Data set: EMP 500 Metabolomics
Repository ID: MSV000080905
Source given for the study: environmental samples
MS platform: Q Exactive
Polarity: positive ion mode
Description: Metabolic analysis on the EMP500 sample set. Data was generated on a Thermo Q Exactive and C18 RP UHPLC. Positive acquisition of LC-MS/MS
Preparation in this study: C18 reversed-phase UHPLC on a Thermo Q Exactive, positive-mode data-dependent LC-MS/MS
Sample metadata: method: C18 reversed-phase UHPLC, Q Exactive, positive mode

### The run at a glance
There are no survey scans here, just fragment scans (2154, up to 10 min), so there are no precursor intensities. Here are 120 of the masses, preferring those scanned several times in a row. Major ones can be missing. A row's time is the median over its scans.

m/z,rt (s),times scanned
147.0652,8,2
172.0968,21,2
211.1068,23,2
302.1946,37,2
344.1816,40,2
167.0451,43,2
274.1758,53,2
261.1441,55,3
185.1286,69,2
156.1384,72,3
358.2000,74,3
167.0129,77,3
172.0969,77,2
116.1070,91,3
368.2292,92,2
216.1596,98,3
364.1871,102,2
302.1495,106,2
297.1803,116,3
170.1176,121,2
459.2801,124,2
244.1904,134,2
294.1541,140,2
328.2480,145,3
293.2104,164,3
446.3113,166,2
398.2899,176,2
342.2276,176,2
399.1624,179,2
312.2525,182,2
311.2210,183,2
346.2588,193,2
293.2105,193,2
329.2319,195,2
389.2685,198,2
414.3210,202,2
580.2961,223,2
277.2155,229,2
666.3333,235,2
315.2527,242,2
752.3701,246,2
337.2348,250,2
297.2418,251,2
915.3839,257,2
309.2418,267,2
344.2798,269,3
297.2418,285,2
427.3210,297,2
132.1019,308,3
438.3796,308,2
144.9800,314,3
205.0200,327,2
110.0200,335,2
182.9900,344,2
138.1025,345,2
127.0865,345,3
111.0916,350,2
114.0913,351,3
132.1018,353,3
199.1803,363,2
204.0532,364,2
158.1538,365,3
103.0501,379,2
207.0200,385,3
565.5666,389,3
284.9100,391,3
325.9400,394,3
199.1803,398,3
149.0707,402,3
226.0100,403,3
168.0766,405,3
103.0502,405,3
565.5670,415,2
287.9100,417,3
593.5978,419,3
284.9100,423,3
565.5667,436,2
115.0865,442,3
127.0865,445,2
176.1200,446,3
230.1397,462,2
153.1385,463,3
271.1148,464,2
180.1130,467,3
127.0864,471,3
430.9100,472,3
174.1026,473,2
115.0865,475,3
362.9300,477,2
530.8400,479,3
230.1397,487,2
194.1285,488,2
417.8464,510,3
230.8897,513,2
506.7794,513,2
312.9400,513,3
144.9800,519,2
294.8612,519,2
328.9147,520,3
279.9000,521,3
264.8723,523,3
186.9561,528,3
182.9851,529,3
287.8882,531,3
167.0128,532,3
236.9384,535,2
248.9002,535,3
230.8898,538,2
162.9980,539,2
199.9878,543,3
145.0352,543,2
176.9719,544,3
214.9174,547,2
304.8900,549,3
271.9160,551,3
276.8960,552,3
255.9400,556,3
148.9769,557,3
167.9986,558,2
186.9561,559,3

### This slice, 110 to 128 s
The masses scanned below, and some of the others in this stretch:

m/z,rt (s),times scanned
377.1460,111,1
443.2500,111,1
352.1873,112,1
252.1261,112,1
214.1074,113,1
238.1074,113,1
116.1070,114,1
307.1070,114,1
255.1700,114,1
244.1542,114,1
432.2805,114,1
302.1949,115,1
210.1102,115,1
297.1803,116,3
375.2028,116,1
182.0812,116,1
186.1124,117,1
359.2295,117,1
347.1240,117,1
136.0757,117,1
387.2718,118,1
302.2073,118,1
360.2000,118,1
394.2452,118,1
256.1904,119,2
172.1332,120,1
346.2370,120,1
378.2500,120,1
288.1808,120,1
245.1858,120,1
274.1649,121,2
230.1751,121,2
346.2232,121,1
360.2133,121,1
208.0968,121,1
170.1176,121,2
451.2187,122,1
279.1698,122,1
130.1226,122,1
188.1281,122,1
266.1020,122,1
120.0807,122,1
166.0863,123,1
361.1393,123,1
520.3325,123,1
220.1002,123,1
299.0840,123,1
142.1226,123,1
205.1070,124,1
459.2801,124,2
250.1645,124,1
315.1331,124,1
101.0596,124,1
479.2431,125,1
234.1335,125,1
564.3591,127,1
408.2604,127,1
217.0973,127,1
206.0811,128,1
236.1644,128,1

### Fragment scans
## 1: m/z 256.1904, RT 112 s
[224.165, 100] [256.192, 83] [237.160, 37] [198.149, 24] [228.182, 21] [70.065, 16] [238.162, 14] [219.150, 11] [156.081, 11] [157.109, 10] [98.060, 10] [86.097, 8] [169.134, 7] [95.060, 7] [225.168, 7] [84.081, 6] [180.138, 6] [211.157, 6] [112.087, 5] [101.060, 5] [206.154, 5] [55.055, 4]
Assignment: Ion C14H26NO3+, likely [M+H]+ of C14H25NO3; structure open.
Peak assignments: 256.192 precursor; 224.165 C13H22NO2+ (loss of CH4O); 206.154 C13H20NO+; 198.149 C11H20NO2+ (loss of C3H6O); 180.138 C11H18NO+ (loss of C3H8O2); 101.060 C5H9O2+; 98.060 C5H8NO+; 86.097 C5H12N+; 84.081 C5H10N+; 70.065 C4H8N+

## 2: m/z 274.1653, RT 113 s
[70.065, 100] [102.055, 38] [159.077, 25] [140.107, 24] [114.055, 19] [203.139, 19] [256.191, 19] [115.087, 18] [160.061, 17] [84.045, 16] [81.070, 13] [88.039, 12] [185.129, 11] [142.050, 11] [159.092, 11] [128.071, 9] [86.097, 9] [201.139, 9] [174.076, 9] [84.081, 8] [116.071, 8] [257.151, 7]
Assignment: Ion C13H24NO5+, likely [M+H]+ of C13H23NO5; structure open. This scan alone may not settle the call.
Peak assignments: 174.076 C7H12NO4+; 160.061 C6H10NO4+; 142.050 C6H8NO3+; 140.107 C8H14NO+; 128.071 C6H10NO2+; 116.071 C5H10NO2+; 114.055 C5H8NO2+; 102.055 C4H8NO2+; 88.039 C3H6NO2+; 86.097 C5H12N+; 84.081 C5H10N+; 84.045 C4H6NO+; 81.070 C6H9+; 70.065 C4H8N+

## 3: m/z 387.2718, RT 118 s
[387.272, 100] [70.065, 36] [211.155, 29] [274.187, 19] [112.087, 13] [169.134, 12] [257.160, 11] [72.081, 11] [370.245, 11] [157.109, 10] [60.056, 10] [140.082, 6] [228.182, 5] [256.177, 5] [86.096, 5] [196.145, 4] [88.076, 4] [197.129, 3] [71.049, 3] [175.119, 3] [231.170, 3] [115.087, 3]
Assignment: Ion C17H35N6O4+, likely [M+H]+ of C17H34N6O4; structure open.
Chance of each structure for C17H34N6O4 [M+H]+: Arg-Val-Ile, CCC(C)C(NC(=O)C(NC(=O)C(N)CCCN=C(N)N)C(C)C)C(=O)O, p=0.17; Arg-Val-Leu, CC(C)CC(NC(=O)C(NC(=O)C(N)CCCN=C(N)N)C(C)C)C(=O)O, p=0.09; none of these, p=0.74
Peak assignments: 387.272 precursor; 370.245 C17H32N5O4+ (loss of NH3); 274.187 C11H24N5O3+; 257.160 C11H21N4O3+; 256.177 C11H22N5O2+; 231.170 C11H23N2O3+; 228.182 C10H22N5O+; 211.155 C10H19N4O+; 197.129 C10H17N2O2+; 196.145 C10H18N3O+; 175.119 C6H15N4O2+; 169.134 C9H17N2O+; 157.109 C6H13N4O+; 140.082 C6H10N3O+; 115.087 C5H11N2O+; 112.087 C5H10N3+; 88.076 C4H10NO+; 86.096 C5H12N+; 72.081 C4H10N+; 71.049 C4H7O+; 70.065 C4H8N+

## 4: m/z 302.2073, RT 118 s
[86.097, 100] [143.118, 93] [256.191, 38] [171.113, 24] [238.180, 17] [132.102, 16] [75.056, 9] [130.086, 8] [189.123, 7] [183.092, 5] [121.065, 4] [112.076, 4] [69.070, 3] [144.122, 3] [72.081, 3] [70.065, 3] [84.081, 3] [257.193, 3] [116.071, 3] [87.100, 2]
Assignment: Ion C14H28N3O4+, likely [M+H]+ of C14H27N3O4; structure open.
Chance of each structure for C14H27N3O4 [M+H]+: Gly-Ile-Ile, CCC(C)C(NC(=O)C(NC(=O)CN)C(C)CC)C(=O)O, p=0.17; Gly-Leu-Ile, CCC(C)C(NC(=O)C(CC(C)C)NC(=O)CN)C(=O)O, p=0.05; Gly-Ile-Leu, CCC(C)C(NC(=O)CN)C(=O)NC(CC(C)C)C(=O)O, p=0.04; none of these, p=0.74
Peak assignments: 189.123 C8H17N2O3+; 171.113 C8H15N2O2+; 143.118 C7H15N2O+; 132.102 C6H14NO2+; 130.086 C6H12NO2+; 121.065 C8H9O+; 86.097 C5H12N+; 75.056 C2H7N2O+

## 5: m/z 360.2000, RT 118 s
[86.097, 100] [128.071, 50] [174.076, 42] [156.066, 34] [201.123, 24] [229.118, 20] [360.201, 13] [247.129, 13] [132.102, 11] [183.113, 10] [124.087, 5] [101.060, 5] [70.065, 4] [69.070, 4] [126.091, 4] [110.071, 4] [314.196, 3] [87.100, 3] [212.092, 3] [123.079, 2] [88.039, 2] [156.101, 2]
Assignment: Ion C17H30NO7+, likely [M+H]+ of C17H29NO7; structure open. This scan alone may not settle the call.
Peak assignments: 360.201 precursor; 174.076 C7H12NO4+; 156.066 C7H10NO3+; 132.102 C6H14NO2+; 128.071 C6H10NO2+; 101.060 C5H9O2+; 86.097 C5H12N+; 70.065 C4H8N+

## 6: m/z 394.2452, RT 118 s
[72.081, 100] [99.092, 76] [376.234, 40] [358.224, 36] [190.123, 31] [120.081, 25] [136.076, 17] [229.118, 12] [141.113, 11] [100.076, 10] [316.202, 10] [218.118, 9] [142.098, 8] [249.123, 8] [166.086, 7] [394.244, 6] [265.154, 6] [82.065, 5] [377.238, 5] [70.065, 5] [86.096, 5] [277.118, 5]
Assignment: Precursor loses H2O to 376.234, 2 H2O to 358.224. Candidate ion formulas, none certain: C19H32N5O4+, score 0.80. Top candidate: [M+H]+ of C19H31N5O4. Under C19H32N5O4+: assigned product ions: 376.234 C19H30N5O3+, 358.224 C19H28N5O2+, 316.202 C18H26N3O2+, 277.118 C14H17N2O4+, 265.154 C14H21N2O3+, 249.123 C13H17N2O3+, 229.118 C10H17N2O4+, 218.118 C13H16NO2+, 190.123 C12H16NO+, 166.086 C9H12NO2+, 142.098 C6H12N3O+, 141.113 C6H13N4+, 136.076 C8H10NO+, 120.081 C8H10N+, 100.076 C5H10NO+, 99.092 C5H11N2+, 86.096 C5H12N+, 82.065 C5H8N+, 72.081 C4H10N+, 70.065 C4H8N+.

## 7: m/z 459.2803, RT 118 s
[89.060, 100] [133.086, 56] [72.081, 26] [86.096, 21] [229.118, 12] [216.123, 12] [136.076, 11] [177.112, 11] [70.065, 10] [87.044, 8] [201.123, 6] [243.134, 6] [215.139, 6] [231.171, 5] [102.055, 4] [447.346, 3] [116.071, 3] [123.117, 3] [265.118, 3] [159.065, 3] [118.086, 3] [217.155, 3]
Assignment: Small ions: 136.076 C8H10NO+, 133.086 C6H13O3+, 89.060 C4H9O2+, 87.044 C4H7O2+, 86.096 C5H12N+, 72.081 C4H10N+, 70.065 C4H8N+. Candidate ion formulas, none certain: C21H39N4O7+, score 0.11.

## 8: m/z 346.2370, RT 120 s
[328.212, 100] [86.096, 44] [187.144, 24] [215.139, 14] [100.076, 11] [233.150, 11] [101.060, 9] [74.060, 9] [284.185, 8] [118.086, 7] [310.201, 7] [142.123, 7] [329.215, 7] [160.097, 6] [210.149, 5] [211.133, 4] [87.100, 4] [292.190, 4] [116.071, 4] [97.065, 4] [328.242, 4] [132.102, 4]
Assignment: Tentative composition C21H32NO3+. Much of the strong signal is not assigned to this ion.

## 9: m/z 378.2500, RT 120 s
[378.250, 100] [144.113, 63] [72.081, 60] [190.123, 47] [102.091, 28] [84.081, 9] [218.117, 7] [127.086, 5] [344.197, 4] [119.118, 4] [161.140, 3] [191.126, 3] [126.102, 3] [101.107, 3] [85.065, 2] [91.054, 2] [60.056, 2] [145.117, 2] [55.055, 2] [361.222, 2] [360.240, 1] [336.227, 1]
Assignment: Ion C19H32N5O3+, likely [M+H]+ of C19H31N5O3; structure open.
Peak assignments: 378.250 precursor; 218.117 C13H16NO2+; 190.123 C12H16NO+; 161.140 C6H17N4O+; 144.113 C6H14N3O+; 127.086 C6H11N2O+; 126.102 C6H12N3+; 119.118 C5H15N2O+; 102.091 C5H12NO+; 101.107 C5H13N2+; 84.081 C5H10N+; 72.081 C4H10N+

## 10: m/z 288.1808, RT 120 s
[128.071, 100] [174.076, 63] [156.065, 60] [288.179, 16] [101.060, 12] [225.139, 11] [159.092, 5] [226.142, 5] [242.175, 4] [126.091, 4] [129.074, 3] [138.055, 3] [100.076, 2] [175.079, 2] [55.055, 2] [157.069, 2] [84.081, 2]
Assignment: Ion C14H26NO5+, likely [M+H]+ of C14H25NO5; structure open. Class: Carboxylic acids and derivatives.
Peak assignments: 288.179 precursor; 174.076 C7H12NO4+; 156.065 C7H10NO3+; 128.071 C6H10NO2+; 101.060 C5H9O2+

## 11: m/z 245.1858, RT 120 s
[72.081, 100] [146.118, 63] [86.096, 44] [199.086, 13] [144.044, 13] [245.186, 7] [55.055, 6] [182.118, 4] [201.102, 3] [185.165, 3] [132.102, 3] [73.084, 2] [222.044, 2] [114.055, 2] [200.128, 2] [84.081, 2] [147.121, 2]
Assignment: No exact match. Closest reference: ValylIsoleucine, CCC(C)C(NC(=O)C(N)C(C)C)C(=O)O ([M+H]+ 231.1703), shifted by +14.0157 (+CH2). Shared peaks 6, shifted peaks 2. So [M+H]+ of C12H24N2O3. The scaffold is a hypothesis.
Peak assignments: 245.186 precursor; 185.165 C10H21N2O+ (loss of C2H4O2); 146.118 C7H16NO2+ (loss of C5H9NO); 132.102 C6H14NO2+; 86.096 C5H12N+; 84.081 C5H10N+; 72.081 C4H10N+; 55.055 C4H7+

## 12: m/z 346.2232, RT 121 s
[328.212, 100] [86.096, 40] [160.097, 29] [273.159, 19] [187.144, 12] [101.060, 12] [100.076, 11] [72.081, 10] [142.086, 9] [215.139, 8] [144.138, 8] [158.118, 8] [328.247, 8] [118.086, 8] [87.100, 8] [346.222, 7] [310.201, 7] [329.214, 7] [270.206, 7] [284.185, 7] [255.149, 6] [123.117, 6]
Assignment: Tentative composition C17H32NO6+. This scan alone may not settle the call.
Peak assignments: 346.222 precursor; 328.212 C17H30NO5+ (loss of H2O); 310.201 C17H28NO4+ (loss of 2 H2O); 284.185 C15H26NO4+ (loss of C2H6O2); 270.206 C15H28NO3+ (loss of C2H4O3); 160.097 C7H14NO3+; 158.118 C8H16NO2+; 144.138 C8H18NO+; 142.086 C7H12NO2+; 123.117 C9H15+; 118.086 C5H12NO2+; 101.060 C5H9O2+; 100.076 C5H10NO+; 86.096 C5H12N+; 72.081 C4H10N+

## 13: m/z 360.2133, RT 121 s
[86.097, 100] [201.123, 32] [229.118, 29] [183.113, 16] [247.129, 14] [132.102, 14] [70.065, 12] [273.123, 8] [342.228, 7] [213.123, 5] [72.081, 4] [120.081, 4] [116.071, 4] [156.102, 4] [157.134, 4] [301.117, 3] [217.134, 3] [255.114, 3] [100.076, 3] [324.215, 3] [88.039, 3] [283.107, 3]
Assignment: Ion C16H30N3O6+, likely [M+H]+ of C16H29N3O6; structure open.
Chance of each structure for C16H29N3O6 [M+H]+: Ile-Asp-Ile, CCC(C)C(N)C(=O)NC(CC(=O)O)C(=O)NC(C(=O)O)C(C)CC, p=0.13; Leu-Asp-Ile, CCC(C)C(NC(=O)C(CC(=O)O)NC(=O)C(N)CC(C)C)C(=O)O, p=0.08; Ile-Asp-Leu, CCC(C)C(N)C(=O)NC(CC(=O)O)C(=O)NC(CC(C)C)C(=O)O, p=0.06; Leu-Asp-Leu, CC(C)CC(N)C(=O)NC(CC(=O)O)C(=O)NC(CC(C)C)C(=O)O, p=0.06; none of these, p=0.67
Peak assignments: 247.129 C10H19N2O5+; 229.118 C10H17N2O4+; 213.123 C10H17N2O3+; 201.123 C9H17N2O3+; 183.113 C9H15N2O2+; 132.102 C6H14NO2+; 86.097 C5H12N+; 72.081 C4H10N+; 70.065 C4H8N+

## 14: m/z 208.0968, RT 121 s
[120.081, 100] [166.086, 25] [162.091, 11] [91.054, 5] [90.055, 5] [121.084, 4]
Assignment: C11H13NO3, seen as [M+H]+. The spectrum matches N-acetylphenylalanine, c1ccc(CC(N=C(C)O)C(=O)O)cc1 (MSI level 2). A positional isomer or stereoisomer could give the same spectrum.
Peak assignments: 166.086 C9H12NO2+ (loss of C2H2O); 162.091 C10H12NO+ (loss of CH2O2); 120.081 C8H10N+ phenylalanine immonium

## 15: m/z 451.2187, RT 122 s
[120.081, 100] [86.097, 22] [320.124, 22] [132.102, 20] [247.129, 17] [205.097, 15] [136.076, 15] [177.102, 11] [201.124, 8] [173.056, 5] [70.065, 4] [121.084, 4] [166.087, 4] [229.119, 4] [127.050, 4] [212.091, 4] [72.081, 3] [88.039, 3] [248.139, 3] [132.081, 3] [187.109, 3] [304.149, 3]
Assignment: Ion C21H31N4O7+, likely [M+H]+ of C21H30N4O7; structure open. Class: Polypeptides.
Chance of each structure for C21H30N4O7 [M+H]+: CCC(C)C(NC(=O)C(CC(=O)O)NC(=O)CNC(=O)C(N)Cc1ccccc1)C(=O)O (in silico), p=0.12; CC(C)CC(NC(=O)C(CC(=O)O)NC(=O)CNC(=O)C(N)Cc1ccccc1)C(=O)O (in silico), p=0.03; none of these, p=0.85
Peak assignments: 320.124 C15H18N3O5+; 247.129 C10H19N2O5+; 205.097 C11H13N2O2+; 201.124 C9H17N2O3+; 177.102 C10H13N2O+; 173.056 C6H9N2O4+; 166.087 C9H12NO2+; 136.076 C8H10NO+; 132.102 C6H14NO2+; 120.081 C8H10N+; 86.097 C5H12N+; 70.065 C4H8N+

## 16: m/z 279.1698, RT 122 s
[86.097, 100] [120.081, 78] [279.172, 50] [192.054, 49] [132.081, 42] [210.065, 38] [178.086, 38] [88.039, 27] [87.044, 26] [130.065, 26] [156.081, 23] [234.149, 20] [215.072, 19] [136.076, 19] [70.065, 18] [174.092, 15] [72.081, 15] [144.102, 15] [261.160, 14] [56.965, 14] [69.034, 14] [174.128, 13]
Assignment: Ion C15H23N2O3+, likely [M+H]+ of C15H22N2O3; structure open.
Peak assignments: 279.172 precursor; 261.160 C15H21N2O2+ (loss of H2O); 234.149 C14H20NO2+ (loss of CH3NO); 178.086 C10H12NO2+; 174.128 C12H16N+; 174.092 C11H12NO+; 144.102 C7H14NO2+; 136.076 C8H10NO+; 132.081 C9H10N+; 130.065 C9H8N+; 120.081 C8H10N+; 88.039 C3H6NO2+; 87.044 C4H7O2+; 86.097 C5H12N+; 72.081 C4H10N+; 70.065 C4H8N+; 69.034 C4H5O+

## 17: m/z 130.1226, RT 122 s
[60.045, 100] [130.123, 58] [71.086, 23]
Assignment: Ion C7H16NO+, likely [M+H]+ of C7H15NO; structure open.
Chance of each structure for C7H15NO [M+H]+: N-(3-Methylbutyl)acetamide, CC(=O)NCCC(C)C, p=0.12; 2-(pentan-2-ylamino)acetaldehyde, CCCC(C)NCC=O, p=0.05; 2-(pentan-3-ylamino)acetaldehyde, CCC(CC)NCC=O, p=0.03; none of these, p=0.80
Peak assignments: 130.123 precursor; 71.086 C5H11+ (loss of C2H5NO); 60.045 C2H6NO+ (loss of C5H10)

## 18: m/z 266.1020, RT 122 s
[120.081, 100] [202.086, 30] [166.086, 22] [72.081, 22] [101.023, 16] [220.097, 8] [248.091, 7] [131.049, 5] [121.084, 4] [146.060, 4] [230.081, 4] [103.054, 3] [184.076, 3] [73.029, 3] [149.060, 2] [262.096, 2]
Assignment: Likely N-succinyl-phenylalanine, O=C(O)CCC(=O)NC(Cc1ccccc1)C(=O)O (C13H15NO5, [M+H]+). Class: Carboxylic acids and derivatives.
Chance of each structure for C13H15NO5 [M+H]+: N-succinyl-phenylalanine, O=C(O)CCC(=O)NC(Cc1ccccc1)C(=O)O, p=0.73; none of these, p=0.27
Peak assignments: 248.091 C13H14NO4+ (loss of H2O); 220.097 C12H14NO3+ (loss of CH2O2); 202.086 C12H12NO2+ (loss of CH2O2 + H2O); 166.086 C9H12NO2+ (piece *NC(Cc1ccccc1)C(=O)O); 146.060 C9H8NO+; 131.049 C9H7O+; 120.081 C8H10N+ phenylalanine immonium; 101.023 C4H5O3+ (piece *C(=O)CCC(=O)O); 72.081 C4H10N+

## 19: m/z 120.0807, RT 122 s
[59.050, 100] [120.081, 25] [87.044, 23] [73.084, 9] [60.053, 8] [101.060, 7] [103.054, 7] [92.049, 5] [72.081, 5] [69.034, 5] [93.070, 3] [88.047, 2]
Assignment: Tentative composition C8H10N+. Much of the strong signal is not assigned to this ion.

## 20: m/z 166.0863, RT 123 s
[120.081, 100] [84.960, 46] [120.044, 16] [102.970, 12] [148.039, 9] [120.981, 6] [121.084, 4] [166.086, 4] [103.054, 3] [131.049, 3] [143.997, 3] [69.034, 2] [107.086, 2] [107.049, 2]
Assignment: Ion formula C9H12NO2+; adduct and structure open. May be an in-source fragment.
Peak assignments: 166.086 precursor; 120.081 C8H10N+ (loss of CH2O2); 120.044 C7H6NO+ (loss of C2H6O)

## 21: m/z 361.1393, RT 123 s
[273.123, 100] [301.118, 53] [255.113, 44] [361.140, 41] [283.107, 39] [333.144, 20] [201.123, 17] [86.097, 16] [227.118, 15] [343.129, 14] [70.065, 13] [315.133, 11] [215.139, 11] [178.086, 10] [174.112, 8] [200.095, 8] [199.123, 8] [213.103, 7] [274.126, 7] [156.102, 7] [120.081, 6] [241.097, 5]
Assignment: Ion C18H21N2O6+, likely [M+H]+ of C18H20N2O6; structure open.
Chance of each structure for C18H20N2O6 [M+H]+: CC1=C(CCC(=O)O)C(=Cc2[nH]c(C=O)c(C)c2CCC(=O)O)NC1=O (in silico), p=0.09; Cc1c(-c2[nH]c(C=O)c(CCC(=O)O)c2C)[nH]c(C=O)c1CCC(=O)O (in silico), p=0.03; Cc1c(C=O)[nH]c(-c2[nH]c(C=O)c(C)c2CCC(=O)O)c1CCC(=O)O (in silico), p=0.03; none of these, p=0.85
Peak assignments: 361.140 precursor; 343.129 C18H19N2O5+ (loss of H2O); 333.144 C17H21N2O5+ (loss of CO); 315.133 C17H19N2O4+ (loss of CH2O2); 301.118 C16H17N2O4+ (loss of C2H4O2); 283.107 C16H15N2O3+ (loss of C2H6O3); 273.123 C15H17N2O3+ (loss of C3H4O3); 255.113 C15H15N2O2+; 241.097 C14H13N2O2+; 227.118 C14H15N2O+; 213.103 C13H13N2O+; 199.123 C13H15N2+; 178.086 C10H12NO2+; 174.112 C8H16NO3+; 156.102 C8H14NO2+; 120.081 C8H10N+; 86.097 C5H12N+; 70.065 C4H8N+

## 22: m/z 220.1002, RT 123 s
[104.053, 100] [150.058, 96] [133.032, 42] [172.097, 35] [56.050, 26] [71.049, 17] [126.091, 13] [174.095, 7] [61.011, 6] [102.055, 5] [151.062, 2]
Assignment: Neutral formula C9H17NO3S ([M+H]+); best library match Met-C4:0, SMILES CCCC(=O)NC(CCSC)C(=O)O. A positional isomer or stereoisomer could give the same spectrum.
Peak assignments: 174.095 C8H16NOS+ (loss of CH2O2); 172.097 C8H14NO3+ (loss of CH4S); 150.058 C5H12NO2S+ (piece *NC(CCSC)C(=O)O); 133.032 C5H9O2S+ (piece *C(CCSC)C(=O)O); 126.091 C7H12NO+ (loss of C2H6O2S); 104.053 C4H10NS+; 102.055 C4H8NO2+; 71.049 C4H7O+ (piece *C(=O)CCC); 61.011 C2H5S+; 56.050 C3H6N+

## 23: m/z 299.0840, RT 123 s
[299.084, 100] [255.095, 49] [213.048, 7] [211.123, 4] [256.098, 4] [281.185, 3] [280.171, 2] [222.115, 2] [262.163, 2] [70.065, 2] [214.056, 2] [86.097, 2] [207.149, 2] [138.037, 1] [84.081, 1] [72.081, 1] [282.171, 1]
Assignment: Tentative composition C16H15N2O2S+.
Peak assignments: 299.084 precursor; 255.095 C15H15N2S+ (loss of CO2); 213.048 C12H9N2S+ (loss of C4H6O2); 211.123 C14H15N2+ (loss of C2O2S)

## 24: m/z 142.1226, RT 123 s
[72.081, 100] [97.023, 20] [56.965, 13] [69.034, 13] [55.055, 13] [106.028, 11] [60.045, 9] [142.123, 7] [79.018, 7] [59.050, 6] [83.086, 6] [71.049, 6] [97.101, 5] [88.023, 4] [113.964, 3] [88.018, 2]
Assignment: Ion C8H16NO+, likely [M+H]+ of C8H15NO; structure open.
Peak assignments: 142.123 precursor; 97.101 C7H13+ (loss of CH3NO); 83.086 C6H11+ (loss of C2H5NO); 72.081 C4H10N+ (loss of C4H6O); 71.049 C4H7O+ (loss of C4H9N); 69.034 C4H5O+ (loss of C4H11N); 60.045 C2H6NO+ (loss of C6H10); 59.050 C3H7O+ (loss of C5H9N); 55.055 C4H7+ (loss of C4H9NO)

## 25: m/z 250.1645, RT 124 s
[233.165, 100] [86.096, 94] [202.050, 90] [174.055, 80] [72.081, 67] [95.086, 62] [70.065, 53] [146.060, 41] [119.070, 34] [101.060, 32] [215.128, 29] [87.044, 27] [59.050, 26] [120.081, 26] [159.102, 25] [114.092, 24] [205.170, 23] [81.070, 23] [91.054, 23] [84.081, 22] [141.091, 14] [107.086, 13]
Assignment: Tentative composition C11H24NO5+. This scan alone may not settle the call.
Peak assignments: 215.128 C11H19O4+ (loss of H2O + NH3); 159.102 C8H15O3+ (loss of C3H9NO2); 141.091 C8H13O2+; 119.070 C5H11O3+; 107.086 C8H11+; 101.060 C5H9O2+; 95.086 C7H11+; 91.054 C7H7+; 87.044 C4H7O2+; 81.070 C6H9+; 59.050 C3H7O+

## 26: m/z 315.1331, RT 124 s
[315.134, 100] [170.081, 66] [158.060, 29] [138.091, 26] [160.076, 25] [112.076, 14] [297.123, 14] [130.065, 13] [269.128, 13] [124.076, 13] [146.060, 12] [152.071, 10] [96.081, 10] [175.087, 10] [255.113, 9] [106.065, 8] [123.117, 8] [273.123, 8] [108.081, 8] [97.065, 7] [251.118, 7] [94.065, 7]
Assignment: Ion C17H19N2O4+, likely [M+H]+ of C17H18N2O4; structure open.
Peak assignments: 315.134 precursor; 297.123 C17H17N2O3+ (loss of H2O); 273.123 C15H17N2O3+ (loss of C2H2O); 269.128 C16H17N2O2+ (loss of CH2O2); 255.113 C15H15N2O2+ (loss of C2H4O2); 251.118 C16H15N2O+ (loss of CH2O2 + H2O); 175.087 C10H11N2O+; 170.081 C8H12NO3+; 160.076 C10H10NO+; 158.060 C10H8NO+; 152.071 C8H10NO2+; 146.060 C9H8NO+; 138.091 C8H12NO+; 130.065 C9H8N+; 124.076 C7H10NO+; 123.117 C9H15+; 112.076 C6H10NO+; 108.081 C7H10N+; 106.065 C7H8N+; 97.065 C6H9O+; 96.081 C6H10N+; 94.065 C6H8N+

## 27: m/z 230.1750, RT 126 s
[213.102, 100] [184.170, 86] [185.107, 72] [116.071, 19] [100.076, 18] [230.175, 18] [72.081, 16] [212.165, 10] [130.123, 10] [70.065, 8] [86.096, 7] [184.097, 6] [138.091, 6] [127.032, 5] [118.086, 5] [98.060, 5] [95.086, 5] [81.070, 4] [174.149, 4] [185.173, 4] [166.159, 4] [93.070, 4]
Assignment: Ion formula C12H24NO3+; adduct and structure open.

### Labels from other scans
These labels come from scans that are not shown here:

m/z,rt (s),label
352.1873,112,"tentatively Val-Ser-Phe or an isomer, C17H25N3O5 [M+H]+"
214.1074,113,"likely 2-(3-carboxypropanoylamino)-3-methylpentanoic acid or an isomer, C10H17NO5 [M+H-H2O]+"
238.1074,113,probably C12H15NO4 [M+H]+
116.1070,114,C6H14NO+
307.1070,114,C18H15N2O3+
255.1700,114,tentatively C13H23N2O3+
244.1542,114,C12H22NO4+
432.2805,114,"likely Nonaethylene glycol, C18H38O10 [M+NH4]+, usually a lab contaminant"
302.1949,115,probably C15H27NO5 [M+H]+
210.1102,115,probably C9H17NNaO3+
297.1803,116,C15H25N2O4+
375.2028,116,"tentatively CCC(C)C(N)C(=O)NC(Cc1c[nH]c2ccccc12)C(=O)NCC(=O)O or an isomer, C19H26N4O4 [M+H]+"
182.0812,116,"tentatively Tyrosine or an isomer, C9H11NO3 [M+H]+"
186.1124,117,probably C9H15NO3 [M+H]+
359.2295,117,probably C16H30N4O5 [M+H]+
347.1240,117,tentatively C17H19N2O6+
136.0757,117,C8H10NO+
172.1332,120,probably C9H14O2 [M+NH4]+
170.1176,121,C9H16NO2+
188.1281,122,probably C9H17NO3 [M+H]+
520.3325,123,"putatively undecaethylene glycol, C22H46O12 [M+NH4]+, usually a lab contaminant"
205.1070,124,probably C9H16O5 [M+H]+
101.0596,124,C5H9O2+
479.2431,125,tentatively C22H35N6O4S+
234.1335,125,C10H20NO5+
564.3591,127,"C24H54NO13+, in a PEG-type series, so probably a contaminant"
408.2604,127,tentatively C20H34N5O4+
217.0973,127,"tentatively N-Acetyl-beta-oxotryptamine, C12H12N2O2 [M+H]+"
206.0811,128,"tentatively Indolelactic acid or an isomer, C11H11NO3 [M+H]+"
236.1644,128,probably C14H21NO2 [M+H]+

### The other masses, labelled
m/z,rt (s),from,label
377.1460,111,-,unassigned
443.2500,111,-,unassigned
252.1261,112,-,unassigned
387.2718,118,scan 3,probably C17H34N6O4 [M+H]+
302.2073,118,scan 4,probably C14H27N3O4 [M+H]+
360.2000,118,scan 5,probably C17H29NO7 [M+H]+
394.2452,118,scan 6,unassigned
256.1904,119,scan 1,probably C14H25NO3 [M+H]+
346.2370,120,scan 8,tentatively C21H32NO3+ (the spectrum may be mixed)
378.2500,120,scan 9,probably C19H31N5O3 [M+H]+
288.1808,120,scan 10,probably C14H25NO5 [M+H]+
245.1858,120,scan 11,probably C12H24N2O3 [M+H]+
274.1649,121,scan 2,probably C13H23NO5 [M+H]+
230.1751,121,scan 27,probably C12H24NO3+
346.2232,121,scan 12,tentatively C17H32NO6+
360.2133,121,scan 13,probably C16H29N3O6 [M+H]+
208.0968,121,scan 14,"putatively N-acetylphenylalanine, C11H13NO3 [M+H]+"
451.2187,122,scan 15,probably C21H30N4O7 [M+H]+
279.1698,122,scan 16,probably C15H22N2O3 [M+H]+
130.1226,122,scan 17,probably C7H15NO [M+H]+
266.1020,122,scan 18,"likely N-succinyl-phenylalanine, C13H15NO5 [M+H]+"
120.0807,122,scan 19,tentatively C8H10N+ (the spectrum may be mixed)
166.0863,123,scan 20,C9H12NO2+
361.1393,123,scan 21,probably C18H20N2O6 [M+H]+
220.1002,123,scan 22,"putatively Met-C4:0, C9H17NO3S [M+H]+"
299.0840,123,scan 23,tentatively C16H15N2O2S+
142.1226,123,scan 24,probably C8H15NO [M+H]+
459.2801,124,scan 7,unassigned
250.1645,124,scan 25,tentatively C11H24NO5+
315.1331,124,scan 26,probably C17H18N2O4 [M+H]+